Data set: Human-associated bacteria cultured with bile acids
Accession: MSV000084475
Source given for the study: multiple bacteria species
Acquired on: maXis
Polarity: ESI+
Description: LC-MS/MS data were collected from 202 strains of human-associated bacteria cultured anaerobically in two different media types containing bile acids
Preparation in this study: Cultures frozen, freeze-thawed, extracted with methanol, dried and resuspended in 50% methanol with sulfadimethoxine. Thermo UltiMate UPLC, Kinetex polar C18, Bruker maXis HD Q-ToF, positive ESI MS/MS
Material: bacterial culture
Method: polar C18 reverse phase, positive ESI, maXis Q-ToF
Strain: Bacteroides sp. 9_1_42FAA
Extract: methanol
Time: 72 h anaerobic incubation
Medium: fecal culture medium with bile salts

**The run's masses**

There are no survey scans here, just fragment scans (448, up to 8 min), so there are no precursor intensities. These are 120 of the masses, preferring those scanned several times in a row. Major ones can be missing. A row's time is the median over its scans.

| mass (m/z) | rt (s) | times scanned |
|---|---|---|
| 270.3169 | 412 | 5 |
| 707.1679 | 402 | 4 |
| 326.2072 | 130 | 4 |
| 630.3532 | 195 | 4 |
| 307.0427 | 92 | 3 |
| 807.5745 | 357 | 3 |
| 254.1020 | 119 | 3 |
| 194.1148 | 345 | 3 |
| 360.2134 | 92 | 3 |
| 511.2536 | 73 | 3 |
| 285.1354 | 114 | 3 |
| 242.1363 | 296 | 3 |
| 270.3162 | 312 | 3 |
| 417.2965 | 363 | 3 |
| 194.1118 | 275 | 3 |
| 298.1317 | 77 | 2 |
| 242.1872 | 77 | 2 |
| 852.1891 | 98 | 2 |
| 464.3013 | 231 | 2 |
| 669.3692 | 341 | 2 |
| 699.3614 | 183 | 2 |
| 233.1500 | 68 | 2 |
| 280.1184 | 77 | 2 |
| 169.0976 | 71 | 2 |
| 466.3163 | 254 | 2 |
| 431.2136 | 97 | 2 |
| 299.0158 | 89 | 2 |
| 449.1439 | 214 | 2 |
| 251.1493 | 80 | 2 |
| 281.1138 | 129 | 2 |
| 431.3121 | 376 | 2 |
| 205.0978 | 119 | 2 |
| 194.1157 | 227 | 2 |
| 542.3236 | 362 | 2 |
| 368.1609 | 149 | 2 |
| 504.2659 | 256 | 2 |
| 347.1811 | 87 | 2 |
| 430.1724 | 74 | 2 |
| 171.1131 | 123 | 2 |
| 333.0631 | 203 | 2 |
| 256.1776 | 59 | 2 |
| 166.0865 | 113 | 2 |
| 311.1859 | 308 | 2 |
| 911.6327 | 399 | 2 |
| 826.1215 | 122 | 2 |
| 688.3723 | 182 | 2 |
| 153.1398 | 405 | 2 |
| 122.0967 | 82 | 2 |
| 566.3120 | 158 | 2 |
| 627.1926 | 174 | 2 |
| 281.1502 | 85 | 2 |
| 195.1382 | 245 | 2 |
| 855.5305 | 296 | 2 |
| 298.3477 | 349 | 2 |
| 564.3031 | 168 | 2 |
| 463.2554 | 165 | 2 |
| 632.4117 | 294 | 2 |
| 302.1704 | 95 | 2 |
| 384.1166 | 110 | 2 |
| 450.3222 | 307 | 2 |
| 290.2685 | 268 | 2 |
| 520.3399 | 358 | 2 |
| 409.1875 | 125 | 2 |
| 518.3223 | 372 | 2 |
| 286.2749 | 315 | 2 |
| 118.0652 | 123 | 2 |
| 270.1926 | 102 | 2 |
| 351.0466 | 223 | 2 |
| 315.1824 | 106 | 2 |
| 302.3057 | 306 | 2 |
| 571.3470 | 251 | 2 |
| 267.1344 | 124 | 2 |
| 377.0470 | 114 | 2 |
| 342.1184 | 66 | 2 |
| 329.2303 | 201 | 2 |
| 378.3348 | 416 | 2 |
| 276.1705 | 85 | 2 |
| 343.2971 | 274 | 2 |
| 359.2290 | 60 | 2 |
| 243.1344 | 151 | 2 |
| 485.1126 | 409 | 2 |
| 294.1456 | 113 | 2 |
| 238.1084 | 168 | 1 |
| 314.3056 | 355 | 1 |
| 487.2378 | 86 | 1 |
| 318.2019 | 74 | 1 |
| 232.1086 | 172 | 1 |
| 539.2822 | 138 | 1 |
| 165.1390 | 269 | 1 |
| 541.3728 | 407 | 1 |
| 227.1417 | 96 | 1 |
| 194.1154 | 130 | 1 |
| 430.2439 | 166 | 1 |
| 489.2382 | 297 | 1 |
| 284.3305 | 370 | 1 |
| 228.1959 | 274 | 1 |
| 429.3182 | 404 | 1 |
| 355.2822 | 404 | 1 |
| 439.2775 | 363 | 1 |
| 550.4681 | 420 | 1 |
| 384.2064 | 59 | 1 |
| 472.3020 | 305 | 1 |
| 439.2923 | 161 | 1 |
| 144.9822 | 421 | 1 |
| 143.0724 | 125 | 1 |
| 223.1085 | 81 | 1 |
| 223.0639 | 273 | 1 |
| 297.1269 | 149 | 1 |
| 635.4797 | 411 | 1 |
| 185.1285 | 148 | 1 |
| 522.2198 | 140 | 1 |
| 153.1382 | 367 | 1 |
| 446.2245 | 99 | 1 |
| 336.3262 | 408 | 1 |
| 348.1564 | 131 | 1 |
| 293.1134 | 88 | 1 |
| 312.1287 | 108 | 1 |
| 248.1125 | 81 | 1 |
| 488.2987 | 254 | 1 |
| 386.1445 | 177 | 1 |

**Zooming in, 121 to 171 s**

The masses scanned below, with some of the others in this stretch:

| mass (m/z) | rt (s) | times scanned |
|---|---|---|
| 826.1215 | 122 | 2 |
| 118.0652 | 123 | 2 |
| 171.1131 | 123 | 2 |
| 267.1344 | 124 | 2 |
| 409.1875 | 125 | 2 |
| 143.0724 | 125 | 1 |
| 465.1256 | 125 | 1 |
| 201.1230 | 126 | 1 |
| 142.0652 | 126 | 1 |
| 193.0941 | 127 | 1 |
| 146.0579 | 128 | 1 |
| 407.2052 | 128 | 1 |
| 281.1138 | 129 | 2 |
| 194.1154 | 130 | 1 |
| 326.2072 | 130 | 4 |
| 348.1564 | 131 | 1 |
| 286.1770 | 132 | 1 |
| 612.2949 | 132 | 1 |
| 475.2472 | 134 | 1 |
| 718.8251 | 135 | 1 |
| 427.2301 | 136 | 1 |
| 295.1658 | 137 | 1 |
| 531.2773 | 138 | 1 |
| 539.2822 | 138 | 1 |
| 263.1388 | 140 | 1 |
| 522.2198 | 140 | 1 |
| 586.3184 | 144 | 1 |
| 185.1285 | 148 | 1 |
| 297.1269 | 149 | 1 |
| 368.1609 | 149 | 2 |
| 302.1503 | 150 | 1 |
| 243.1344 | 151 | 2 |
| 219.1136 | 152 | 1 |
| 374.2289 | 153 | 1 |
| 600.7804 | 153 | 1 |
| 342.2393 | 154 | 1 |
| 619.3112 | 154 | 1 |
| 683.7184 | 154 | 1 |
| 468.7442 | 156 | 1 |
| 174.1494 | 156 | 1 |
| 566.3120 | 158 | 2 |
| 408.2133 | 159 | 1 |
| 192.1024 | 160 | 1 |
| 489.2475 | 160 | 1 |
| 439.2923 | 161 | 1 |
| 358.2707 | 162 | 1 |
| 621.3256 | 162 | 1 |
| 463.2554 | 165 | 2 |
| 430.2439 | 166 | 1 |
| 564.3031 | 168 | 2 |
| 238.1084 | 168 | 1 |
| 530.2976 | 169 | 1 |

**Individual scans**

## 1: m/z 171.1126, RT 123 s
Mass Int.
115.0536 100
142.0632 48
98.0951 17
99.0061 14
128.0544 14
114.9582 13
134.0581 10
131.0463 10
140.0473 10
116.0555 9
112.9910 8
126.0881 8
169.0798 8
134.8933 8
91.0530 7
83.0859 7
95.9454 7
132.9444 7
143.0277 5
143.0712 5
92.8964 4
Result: Ion formula probably C8H15N2O2+. Much of the strong signal is not assigned to this ion.

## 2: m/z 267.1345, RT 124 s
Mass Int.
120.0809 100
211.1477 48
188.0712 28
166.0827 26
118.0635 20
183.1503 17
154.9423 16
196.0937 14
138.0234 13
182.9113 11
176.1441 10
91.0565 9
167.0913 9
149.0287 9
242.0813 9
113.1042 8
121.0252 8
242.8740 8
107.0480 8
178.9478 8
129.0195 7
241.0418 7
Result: Ion formula probably C13H19N2O4+.

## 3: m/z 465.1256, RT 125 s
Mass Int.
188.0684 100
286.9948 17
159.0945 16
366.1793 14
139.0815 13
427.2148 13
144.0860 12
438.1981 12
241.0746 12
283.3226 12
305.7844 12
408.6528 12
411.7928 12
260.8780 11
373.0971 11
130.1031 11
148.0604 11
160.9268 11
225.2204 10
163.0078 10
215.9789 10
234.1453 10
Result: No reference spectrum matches. Formula: undetermined.

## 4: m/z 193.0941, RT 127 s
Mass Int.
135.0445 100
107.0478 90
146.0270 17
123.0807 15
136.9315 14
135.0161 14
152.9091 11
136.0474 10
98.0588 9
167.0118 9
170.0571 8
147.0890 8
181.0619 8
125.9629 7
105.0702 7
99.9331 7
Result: Ion formula probably C8H14N2NaO2+. Another ion of the same compound would help confirm this. Much of the strong signal is not assigned to this ion.

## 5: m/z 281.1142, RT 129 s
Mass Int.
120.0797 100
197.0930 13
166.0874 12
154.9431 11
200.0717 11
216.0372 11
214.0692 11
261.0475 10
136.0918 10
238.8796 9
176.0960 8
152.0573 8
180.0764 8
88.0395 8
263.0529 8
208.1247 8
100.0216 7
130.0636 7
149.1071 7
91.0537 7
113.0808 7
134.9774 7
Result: Ion formula probably C13H17N2O5+.

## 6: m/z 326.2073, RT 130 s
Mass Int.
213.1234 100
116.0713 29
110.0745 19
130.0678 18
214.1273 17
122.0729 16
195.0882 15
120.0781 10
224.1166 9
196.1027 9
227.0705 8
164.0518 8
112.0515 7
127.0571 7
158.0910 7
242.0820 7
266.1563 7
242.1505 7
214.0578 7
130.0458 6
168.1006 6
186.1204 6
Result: Ion formula probably C16H28N3O4+.
Fragment ions: 116.0713: C5H10NO2+ | 122.0729: C8H10O+• | 195.0882: C10H13NO3+• | 213.1234: C10H17N2O3+ | 242.1505: C11H20N3O3+ loss of C5H8O
Candidates for C16H27N3O4 [M+H]+, with the chance of each: Ile-Pro-Pro, CCC(C)C(N)C(=O)N1CCCC1C(=O)N1CCCC1C(=O)O, p=0.27 | Leu-Pro-Pro, CC(C)CC(N)C(=O)N1CCCC1C(=O)N1CCCC1C(=O)O, p=0.10 | something else, p=0.63

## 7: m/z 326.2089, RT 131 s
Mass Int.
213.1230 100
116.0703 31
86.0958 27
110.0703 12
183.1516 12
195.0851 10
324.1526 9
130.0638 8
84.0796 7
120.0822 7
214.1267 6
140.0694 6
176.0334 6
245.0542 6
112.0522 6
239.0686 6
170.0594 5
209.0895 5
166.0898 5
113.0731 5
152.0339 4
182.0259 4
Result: Likely formula C16H27N3O4 ([M+H]+, ion C16H28N3O4+). This scan alone may not settle the call.
Fragment ions: 86.0958: C5H12N+ | 110.0703: C5H8N3+ | 116.0703: C5H10NO2+ | 152.0339: C7H6NO3+ | 170.0594: C11H8NO+ | 176.0334: C9H6NO3+ | 213.1230: C10H17N2O3+
Candidates for C16H27N3O4 [M+H]+, with the chance of each: Ile-Pro-Pro, CCC(C)C(N)C(=O)N1CCCC1C(=O)N1CCCC1C(=O)O, p=0.31 | Leu-Pro-Pro, CC(C)CC(N)C(=O)N1CCCC1C(=O)N1CCCC1C(=O)O, p=0.26 | something else, p=0.43

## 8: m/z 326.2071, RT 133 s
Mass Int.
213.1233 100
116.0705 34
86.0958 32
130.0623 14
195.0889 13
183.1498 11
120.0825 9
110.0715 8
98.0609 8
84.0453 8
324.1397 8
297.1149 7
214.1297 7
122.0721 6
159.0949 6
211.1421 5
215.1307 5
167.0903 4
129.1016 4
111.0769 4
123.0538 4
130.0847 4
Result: [M+H]+ of C16H27N3O4; a weak lead is Ile-Pro-Pro, CCC(C)C(N)C(=O)N1CCCC1C(=O)N1CCCC1C(=O)O or something close to it. Class: Polypeptides.
Fragment ions: 84.0453: C4H6NO+ | 86.0958: C5H12N+ | 98.0609: C5H8NO+ | 110.0715: C5H8N3+ | 116.0705: C5H10NO2+ | 122.0721: C6H8N3+ | 129.1016: C6H13N2O+ | 183.1498: C10H19N2O+ | 195.0889: C10H13NO3+• | 213.1233: C10H17N2O3+

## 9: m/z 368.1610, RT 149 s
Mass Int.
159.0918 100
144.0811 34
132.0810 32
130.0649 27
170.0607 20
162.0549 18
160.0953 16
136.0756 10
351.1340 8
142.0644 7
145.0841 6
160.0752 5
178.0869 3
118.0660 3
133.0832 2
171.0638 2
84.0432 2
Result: Likely Tryptophyltyrosine, NC(Cc1c[nH]c2ccccc12)C(=O)NC(Cc1ccc(O)cc1)C(=O)O or a close isomer (C20H21N3O4, [M+H]+). Class: Carboxylic acids and derivatives.
Fragment ions: 130.0649: C9H8N+ | 132.0810: C9H10N+ | 136.0756: C8H10NO+ | 142.0644: C10H8N+ | 144.0811: C10H10N+ | 159.0918: C10H11N2+ | 160.0752: C10H10NO+ | 162.0549: C9H8NO2+ | 170.0607: C11H8NO+ | 351.1340: C20H19N2O4+ loss of NH3

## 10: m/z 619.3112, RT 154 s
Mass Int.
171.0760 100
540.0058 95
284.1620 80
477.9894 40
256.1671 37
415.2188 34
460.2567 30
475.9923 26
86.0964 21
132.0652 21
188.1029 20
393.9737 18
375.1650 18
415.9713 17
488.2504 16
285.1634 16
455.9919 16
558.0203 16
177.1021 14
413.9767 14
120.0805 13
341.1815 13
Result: Likely formula C29H42N6O9 ([M+H]+, ion C29H43N6O9+).
Fragment ions: 86.0964: C5H12N+ | 120.0805: C8H10N+ | 132.0652: C5H10NO3+ | 171.0760: C7H11N2O3+ | 177.1021: C10H13N2O+ | 188.1029: C7H14N3O3+ | 415.2188: C18H31N4O7+ | 488.2504: C24H34N5O6+

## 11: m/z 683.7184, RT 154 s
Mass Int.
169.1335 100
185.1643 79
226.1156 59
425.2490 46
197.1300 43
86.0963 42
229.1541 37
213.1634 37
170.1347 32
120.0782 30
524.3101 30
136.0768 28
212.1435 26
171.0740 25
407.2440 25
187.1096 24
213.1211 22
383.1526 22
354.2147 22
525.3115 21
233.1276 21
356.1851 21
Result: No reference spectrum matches. Formula: undetermined. Low-mass fragments fit 86.0963 C5H12N+.

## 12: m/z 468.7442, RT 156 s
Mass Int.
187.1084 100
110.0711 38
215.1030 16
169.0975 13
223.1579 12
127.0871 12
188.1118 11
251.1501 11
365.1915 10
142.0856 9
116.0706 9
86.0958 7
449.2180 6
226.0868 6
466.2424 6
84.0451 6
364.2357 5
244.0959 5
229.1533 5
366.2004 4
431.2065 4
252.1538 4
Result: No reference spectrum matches. Formula: undetermined. Low-mass fragments fit 127.0871 C6H11N2O+, 116.0706 C5H10NO2+, 110.0711 C5H8N3+, 86.0958 C5H12N+, 84.0451 C4H6NO+.

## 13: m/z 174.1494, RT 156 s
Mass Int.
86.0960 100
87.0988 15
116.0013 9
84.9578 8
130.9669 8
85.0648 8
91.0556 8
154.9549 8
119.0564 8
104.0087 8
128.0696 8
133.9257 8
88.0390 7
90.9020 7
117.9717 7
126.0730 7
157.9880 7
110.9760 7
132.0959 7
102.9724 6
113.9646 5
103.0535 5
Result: Likely formula C9H19NO2 ([M+H]+, ion C9H20NO2+).
Fragment ions: 85.0648: C5H9O+ loss of C4H11NO | 86.0960: C5H12N+ loss of C4H8O2 | 88.0390: C3H6NO2+ loss of C6H14

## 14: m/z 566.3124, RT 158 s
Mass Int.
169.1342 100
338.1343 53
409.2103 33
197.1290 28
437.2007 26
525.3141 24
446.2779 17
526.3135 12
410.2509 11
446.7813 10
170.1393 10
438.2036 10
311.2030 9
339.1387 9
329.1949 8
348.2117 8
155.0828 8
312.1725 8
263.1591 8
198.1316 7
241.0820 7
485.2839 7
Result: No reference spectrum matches. Formula: undetermined. Low-mass fragments fit 169.1342 C9H17N2O+.

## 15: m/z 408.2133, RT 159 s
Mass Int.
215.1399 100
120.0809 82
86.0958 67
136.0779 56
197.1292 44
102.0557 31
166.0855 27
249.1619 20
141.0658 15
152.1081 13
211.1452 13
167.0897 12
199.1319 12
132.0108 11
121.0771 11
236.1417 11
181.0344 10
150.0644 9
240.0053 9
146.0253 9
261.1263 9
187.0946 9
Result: Likely formula C20H29N3O6 ([M+H]+, ion C20H30N3O6+).
Fragment ions: 86.0958: C5H12N+ | 102.0557: C4H8NO2+ | 120.0809: C8H10N+ | 141.0658: C6H9N2O2+ | 166.0855: C9H12NO2+ | 197.1292: C10H17N2O2+ | 211.1452: C11H19N2O2+ | 215.1399: C10H19N2O3+ | 236.1417: C14H20O3+• | 261.1263: C19H17O+
Candidates for C20H29N3O6 [M+H]+, with the chance of each: Glu-Ile-Phe, CCC(C)C(NC(=O)C(N)CCC(=O)O)C(=O)NC(Cc1ccccc1)C(=O)O, p=0.32 | Glu-Leu-Phe, CC(C)CC(NC(=O)C(N)CCC(=O)O)C(=O)NC(Cc1ccccc1)C(=O)O, p=0.09 | Leu-Glu-Phe, CC(C)CC(N)C(=O)NC(CCC(=O)O)C(=O)NC(Cc1ccccc1)C(=O)O, p=0.09 | Ile-Glu-Phe, CCC(C)C(N)C(=O)NC(CCC(=O)O)C(=O)NC(Cc1ccccc1)C(=O)O, p=0.04 | something else, p=0.46

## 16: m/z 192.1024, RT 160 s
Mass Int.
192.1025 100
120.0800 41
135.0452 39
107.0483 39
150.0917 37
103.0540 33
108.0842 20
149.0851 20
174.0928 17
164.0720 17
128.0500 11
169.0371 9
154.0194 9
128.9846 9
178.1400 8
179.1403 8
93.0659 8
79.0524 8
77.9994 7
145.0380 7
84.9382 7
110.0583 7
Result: Ion formula probably C11H14NO2+.

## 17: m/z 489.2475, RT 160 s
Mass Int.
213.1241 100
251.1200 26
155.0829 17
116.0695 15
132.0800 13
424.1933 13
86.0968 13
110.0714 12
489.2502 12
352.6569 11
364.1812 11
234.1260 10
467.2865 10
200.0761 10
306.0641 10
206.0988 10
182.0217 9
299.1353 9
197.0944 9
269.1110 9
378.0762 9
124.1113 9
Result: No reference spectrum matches. Formula: undetermined. Low-mass fragments fit 132.0800 C9H10N+, 124.1113 C8H14N+, 86.0968 C5H12N+.

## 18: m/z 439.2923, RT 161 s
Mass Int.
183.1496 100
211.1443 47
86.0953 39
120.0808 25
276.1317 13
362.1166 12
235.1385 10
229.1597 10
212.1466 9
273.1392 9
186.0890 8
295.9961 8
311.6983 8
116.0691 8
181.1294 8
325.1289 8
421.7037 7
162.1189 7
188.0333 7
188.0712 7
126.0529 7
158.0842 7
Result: Ion formula probably C22H39N4O5+.
Fragment ions: 120.0808: C8H10N+ | 181.1294: C5H17N4O3+ | 183.1496: C10H19N2O+ | 188.0333: C10H6NO3+ | 188.0712: C11H10NO2+ | 211.1443: C11H19N2O2+ | 229.1597: C16H21O+

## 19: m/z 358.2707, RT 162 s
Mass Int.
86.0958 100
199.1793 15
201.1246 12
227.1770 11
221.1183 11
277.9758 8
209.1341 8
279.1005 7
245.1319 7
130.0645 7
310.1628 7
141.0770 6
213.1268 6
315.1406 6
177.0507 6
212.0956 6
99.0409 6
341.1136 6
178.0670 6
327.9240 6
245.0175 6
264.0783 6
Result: Ion formula probably C18H36N3O4+.
Fragment ions: 86.0958: C5H12N+ | 130.0645: C9H8N+ | 199.1793: C11H23N2O+
Candidates for C18H35N3O4 [M+H]+, with the chance of each: Leu-leu-leu, CC(C)CC(N)C(=O)NC(CC(C)C)C(=O)NC(CC(C)C)C(=O)O, p=0.19 | Leu-Ile-Ile, CCC(C)C(NC(=O)C(NC(=O)C(N)CC(C)C)C(C)CC)C(=O)O, p=0.09 | Ile-Ile-Ile, CCC(C)C(N)C(=O)NC(C(=O)NC(C(=O)O)C(C)CC)C(C)CC, p=0.07 | Leu-Leu-Ile, CCC(C)C(NC(=O)C(CC(C)C)NC(=O)C(N)CC(C)C)C(=O)O, p=0.05 | Leu-Ile-Leu, CCC(C)C(NC(=O)C(N)CC(C)C)C(=O)NC(CC(C)C)C(=O)O, p=0.03 | something else, p=0.57

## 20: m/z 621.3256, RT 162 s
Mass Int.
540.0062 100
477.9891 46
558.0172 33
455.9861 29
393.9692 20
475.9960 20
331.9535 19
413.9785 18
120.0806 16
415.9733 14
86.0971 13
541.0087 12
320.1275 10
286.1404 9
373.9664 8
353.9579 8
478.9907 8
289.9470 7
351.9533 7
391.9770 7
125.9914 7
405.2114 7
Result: Likely formula C29H44N6O9 ([M+H]+, ion C29H45N6O9+). Much of the strong signal is not assigned to this ion.

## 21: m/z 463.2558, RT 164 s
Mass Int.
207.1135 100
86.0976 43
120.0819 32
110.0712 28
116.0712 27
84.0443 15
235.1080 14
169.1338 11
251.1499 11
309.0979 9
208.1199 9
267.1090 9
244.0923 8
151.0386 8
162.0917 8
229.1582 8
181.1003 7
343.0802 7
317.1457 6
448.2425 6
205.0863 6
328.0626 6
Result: Ion formula probably C23H35N4O6+.
Fragment ions: 84.0443: C4H6NO+ | 110.0712: C5H8N3+ | 116.0712: C5H10NO2+ | 151.0386: C8H7O3+ | 162.0917: C10H12NO+ | 169.1338: C9H17N2O+ | 181.1003: C14H13+ | 205.0863: C12H13O3+ | 207.1135: C11H15N2O2+ | 229.1582: C16H21O+ | 235.1080: C12H15N2O3+ | 244.0923: C9H14N3O5+ | 267.1090: C11H15N4O4+ | 317.1457: C12H21N4O6+

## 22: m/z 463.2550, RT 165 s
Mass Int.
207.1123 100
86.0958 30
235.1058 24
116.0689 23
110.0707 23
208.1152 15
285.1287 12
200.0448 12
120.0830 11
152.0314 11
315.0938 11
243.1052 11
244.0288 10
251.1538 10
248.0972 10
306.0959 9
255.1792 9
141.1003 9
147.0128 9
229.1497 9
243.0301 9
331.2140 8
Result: Ion formula probably C23H35N4O6+.
Fragment ions: 86.0958: C5H12N+ | 110.0707: C5H8N3+ | 200.0448: C10H6N3O2+ | 207.1123: C11H15N2O2+ | 243.1052: C18H13N+• | 251.1538: C17H19N2+ | 285.1287: C21H17O+
Candidates for C23H34N4O6 [M+H]+, with the chance of each: CC(C)CC(NC(=O)C(Cc1ccc(O)cc1)NC(=O)C(C)N)C(=O)N1CCCC1C(=O)O (in silico), p=0.04 | CCC(C)C(NC(=O)C(Cc1ccc(O)cc1)NC(=O)C(C)N)C(=O)N1CCCC1C(=O)O (in silico), p=0.03 | CCC(C)C(NC(=O)C(Cc1ccccc1)NC(=O)C(N)CO)C(=O)N1CCCC1C(=O)O (in silico), p=0.03 | something else, p=0.90

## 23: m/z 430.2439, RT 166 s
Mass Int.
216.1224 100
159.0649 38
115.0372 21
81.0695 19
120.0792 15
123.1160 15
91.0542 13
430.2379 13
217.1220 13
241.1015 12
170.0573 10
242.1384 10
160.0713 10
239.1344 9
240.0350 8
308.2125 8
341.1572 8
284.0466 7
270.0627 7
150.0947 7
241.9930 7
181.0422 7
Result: Ion formula probably C21H36NO8+. This scan alone may not settle the call.
Fragment ions: 81.0695: C6H9+ | 91.0542: C7H7+ | 123.1160: C9H15+ | 159.0649: C7H11O4+ | 170.0573: C8H10O4+• | 216.1224: C10H18NO4+ | 217.1220: C14H17O2+ | 242.1384: C12H20NO4+

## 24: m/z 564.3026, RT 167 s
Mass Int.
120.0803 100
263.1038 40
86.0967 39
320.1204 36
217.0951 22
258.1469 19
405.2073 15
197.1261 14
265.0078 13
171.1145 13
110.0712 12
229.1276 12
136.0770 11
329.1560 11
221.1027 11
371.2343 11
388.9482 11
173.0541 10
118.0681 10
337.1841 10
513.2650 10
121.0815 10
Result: Ion formula probably C27H42N5O8+.
Fragment ions: 86.0967: C5H12N+ | 110.0712: C5H8N3+ | 120.0803: C8H10N+ | 197.1261: C8H15N5O+• | 263.1038: C13H15N2O4+ | 320.1204: C10H18N5O7+ | 371.2343: C22H31N2O3+

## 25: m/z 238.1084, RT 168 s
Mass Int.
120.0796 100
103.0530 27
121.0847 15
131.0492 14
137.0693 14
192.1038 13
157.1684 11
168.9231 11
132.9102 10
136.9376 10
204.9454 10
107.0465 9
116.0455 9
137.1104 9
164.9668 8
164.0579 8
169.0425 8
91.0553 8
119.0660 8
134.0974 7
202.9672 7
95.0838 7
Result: Ion formula probably C12H16NO4+.

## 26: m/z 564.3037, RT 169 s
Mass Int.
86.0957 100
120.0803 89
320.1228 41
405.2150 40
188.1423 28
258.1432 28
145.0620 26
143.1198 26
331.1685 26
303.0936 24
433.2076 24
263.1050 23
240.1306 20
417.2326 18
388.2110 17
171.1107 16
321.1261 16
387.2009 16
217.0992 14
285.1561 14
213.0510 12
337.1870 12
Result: Ion formula probably C27H42N5O8+.
Fragment ions: 86.0957: C5H12N+ | 120.0803: C8H10N+ | 188.1423: C13H18N+ | 213.0510: C8H9N2O5+ | 240.1306: C6H18N5O5+ | 285.1561: C12H21N4O4+ | 303.0936: C10H15N4O7+ | 320.1228: C15H18N3O5+ | 388.2110: C22H30NO5+ | 417.2326: C18H33N4O7+ | 433.2076: C21H29N4O6+
Candidates for C27H41N5O8 [M+H]+, with the chance of each: CCC(C)C(NC(=O)C(Cc1ccccc1)NC(=O)C(CC(C)C)NC(=O)CN)C(=O)NC(CC(=O)O)C(=O)O, p=0.08 | CC(C)CC(NC(=O)CN)C(=O)NC(Cc1ccccc1)C(=O)NC(CC(C)C)C(=O)NC(CC(=O)O)C(=O)O (in silico), p=0.03 | something else, p=0.89

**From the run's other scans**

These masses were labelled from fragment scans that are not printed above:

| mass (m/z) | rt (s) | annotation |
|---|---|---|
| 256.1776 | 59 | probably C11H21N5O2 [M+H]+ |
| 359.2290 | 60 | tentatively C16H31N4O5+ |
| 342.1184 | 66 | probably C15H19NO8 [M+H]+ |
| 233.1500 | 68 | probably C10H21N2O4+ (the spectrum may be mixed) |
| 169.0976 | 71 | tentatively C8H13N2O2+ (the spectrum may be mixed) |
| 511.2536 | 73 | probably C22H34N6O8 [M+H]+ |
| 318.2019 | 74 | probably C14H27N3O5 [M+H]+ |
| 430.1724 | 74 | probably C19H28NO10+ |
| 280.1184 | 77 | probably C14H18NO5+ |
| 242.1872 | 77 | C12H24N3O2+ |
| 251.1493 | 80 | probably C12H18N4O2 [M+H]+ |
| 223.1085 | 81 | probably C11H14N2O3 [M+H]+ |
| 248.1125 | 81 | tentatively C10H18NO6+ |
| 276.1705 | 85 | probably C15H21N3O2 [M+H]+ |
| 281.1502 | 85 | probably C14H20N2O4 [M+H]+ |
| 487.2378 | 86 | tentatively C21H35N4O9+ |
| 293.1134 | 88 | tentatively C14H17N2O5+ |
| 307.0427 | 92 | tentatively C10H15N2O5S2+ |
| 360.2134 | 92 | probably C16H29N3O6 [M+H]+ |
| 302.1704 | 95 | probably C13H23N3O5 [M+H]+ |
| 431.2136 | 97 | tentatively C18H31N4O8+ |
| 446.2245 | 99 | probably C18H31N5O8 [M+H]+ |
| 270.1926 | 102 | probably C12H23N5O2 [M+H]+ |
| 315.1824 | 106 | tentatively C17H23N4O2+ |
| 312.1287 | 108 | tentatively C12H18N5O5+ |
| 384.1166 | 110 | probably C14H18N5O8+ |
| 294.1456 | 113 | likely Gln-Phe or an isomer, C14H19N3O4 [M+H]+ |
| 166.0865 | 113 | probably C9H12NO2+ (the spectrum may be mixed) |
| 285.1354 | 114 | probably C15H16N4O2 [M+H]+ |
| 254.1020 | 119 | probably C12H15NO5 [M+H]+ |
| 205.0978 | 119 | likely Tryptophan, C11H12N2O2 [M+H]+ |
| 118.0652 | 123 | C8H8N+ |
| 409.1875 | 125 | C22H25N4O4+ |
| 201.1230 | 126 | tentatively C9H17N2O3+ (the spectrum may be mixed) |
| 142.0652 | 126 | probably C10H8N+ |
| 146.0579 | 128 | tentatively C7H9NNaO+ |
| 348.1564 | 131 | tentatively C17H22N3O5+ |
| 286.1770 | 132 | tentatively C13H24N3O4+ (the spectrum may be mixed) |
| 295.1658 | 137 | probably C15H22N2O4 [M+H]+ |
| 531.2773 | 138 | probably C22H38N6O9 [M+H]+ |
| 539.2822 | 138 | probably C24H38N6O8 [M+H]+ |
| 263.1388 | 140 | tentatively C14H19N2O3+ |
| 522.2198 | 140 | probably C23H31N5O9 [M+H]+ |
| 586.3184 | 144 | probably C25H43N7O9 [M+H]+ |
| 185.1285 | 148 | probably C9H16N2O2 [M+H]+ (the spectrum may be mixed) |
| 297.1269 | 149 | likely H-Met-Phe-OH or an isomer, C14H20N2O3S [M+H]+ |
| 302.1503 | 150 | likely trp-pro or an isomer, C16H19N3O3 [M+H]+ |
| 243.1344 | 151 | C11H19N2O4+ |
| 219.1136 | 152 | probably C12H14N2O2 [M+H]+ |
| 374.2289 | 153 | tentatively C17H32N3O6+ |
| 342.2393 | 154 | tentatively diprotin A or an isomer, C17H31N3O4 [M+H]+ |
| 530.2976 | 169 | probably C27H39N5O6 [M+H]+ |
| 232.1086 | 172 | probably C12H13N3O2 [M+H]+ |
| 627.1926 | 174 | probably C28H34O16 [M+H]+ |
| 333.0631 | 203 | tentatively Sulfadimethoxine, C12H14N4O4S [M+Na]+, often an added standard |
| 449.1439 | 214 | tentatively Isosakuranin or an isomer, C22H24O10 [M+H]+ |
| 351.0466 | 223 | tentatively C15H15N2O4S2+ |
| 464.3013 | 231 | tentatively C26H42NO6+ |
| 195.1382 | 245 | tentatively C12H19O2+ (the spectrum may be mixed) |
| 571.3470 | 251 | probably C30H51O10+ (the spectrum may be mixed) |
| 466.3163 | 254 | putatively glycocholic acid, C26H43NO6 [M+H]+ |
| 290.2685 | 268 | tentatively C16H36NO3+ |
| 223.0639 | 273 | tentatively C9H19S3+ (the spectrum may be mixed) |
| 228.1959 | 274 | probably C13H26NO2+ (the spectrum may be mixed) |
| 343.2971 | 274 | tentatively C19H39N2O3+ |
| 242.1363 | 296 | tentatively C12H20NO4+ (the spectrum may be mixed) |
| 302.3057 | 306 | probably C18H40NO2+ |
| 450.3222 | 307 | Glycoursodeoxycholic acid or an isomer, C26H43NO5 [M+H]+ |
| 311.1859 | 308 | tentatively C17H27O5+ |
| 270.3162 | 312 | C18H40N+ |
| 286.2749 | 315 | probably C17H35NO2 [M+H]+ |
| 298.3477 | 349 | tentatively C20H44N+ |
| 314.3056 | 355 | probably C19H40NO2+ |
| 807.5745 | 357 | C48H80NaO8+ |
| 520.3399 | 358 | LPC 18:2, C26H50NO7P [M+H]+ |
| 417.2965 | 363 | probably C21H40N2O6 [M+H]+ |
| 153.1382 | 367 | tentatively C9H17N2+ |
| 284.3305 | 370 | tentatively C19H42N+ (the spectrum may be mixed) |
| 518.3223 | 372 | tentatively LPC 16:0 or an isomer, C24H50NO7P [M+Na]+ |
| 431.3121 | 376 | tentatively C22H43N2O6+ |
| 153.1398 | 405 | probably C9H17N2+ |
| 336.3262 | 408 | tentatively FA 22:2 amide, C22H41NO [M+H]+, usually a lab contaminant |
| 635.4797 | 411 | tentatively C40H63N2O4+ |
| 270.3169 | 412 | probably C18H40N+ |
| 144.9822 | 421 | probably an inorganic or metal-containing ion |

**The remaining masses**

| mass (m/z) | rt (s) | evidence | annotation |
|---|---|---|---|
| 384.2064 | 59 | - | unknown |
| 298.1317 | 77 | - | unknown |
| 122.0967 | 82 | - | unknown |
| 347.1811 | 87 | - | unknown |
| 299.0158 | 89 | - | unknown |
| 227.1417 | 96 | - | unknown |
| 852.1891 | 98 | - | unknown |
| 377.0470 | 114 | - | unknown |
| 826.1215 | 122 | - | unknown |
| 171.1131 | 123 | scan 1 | tentatively C8H15N2O2+ (the spectrum may be mixed) |
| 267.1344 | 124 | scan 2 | tentatively C13H19N2O4+ |
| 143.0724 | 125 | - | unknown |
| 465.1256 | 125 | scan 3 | unknown |
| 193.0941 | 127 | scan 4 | tentatively C8H14N2NaO2+ (the spectrum may be mixed) |
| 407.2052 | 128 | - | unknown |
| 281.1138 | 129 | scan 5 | tentatively C13H17N2O5+ |
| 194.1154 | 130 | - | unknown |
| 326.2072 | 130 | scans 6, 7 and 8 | tentatively Ile-Pro-Pro or an isomer, C16H27N3O4 [M+H]+ |
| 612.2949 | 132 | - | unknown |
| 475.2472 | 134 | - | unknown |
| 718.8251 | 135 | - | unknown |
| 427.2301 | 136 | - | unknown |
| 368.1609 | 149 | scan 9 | likely Tryptophyltyrosine or an isomer, C20H21N3O4 [M+H]+ |
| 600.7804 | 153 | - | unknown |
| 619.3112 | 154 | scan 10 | probably C29H42N6O9 [M+H]+ |
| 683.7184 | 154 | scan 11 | unknown |
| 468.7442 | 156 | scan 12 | unknown |
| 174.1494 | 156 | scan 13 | probably C9H19NO2 [M+H]+ |
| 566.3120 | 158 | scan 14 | unknown |
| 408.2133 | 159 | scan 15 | probably C20H29N3O6 [M+H]+ |
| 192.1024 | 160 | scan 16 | tentatively C11H14NO2+ |
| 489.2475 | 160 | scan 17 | unknown |
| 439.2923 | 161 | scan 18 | tentatively C22H39N4O5+ |
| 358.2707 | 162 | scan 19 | tentatively C18H36N3O4+ |
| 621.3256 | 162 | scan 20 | probably C29H44N6O9 [M+H]+ (the spectrum may be mixed) |
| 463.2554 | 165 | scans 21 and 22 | tentatively C23H35N4O6+ |
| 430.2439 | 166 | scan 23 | tentatively C21H36NO8+ |
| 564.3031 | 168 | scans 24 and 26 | tentatively C27H42N5O8+ |
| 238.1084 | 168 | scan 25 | tentatively C12H16NO4+ |
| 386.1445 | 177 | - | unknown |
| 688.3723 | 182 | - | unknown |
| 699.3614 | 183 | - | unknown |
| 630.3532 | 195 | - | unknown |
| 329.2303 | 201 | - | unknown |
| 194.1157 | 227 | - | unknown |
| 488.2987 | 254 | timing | probably [M+Na]+ of the molecule that gives 466.3163 (putatively glycocholic acid) |
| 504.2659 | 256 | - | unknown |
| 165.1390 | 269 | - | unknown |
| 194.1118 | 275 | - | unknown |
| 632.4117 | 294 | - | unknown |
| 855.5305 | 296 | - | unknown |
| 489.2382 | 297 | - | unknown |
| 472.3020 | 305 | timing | probably [M+Na]+ of the molecule that gives 450.3222 (Glycoursodeoxycholic acid or an isomer) |
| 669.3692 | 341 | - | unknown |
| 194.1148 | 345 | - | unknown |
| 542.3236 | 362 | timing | probably [M+Na]+ of the molecule that gives 520.3399 (LPC 18:2) |
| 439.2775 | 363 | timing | probably [M+Na]+ of the molecule that gives 417.2965 (C21H40N2O6) |
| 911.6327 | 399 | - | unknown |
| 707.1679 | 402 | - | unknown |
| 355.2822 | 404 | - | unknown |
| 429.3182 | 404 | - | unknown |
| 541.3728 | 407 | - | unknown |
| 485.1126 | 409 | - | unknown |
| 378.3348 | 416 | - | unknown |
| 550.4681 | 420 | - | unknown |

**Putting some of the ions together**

- At 254 s, 2 masses probably come from one molecule, putatively glycocholic acid (C26H43NO6): 466.3163 [M+H]+ and 488.2987 [M+Na]+.
- At 307 s, 2 masses probably come from one molecule, Glycoursodeoxycholic acid or an isomer (C26H43NO5): 450.3222 [M+H]+ and 472.3020 [M+Na]+.
- At 358 s, 2 masses probably come from one molecule, LPC 18:2 (C26H50NO7P): 520.3399 [M+H]+ and 542.3236 [M+Na]+.
- At 363 s, 2 masses probably come from one molecule, C21H40N2O6: 417.2965 [M+H]+ and 439.2775 [M+Na]+.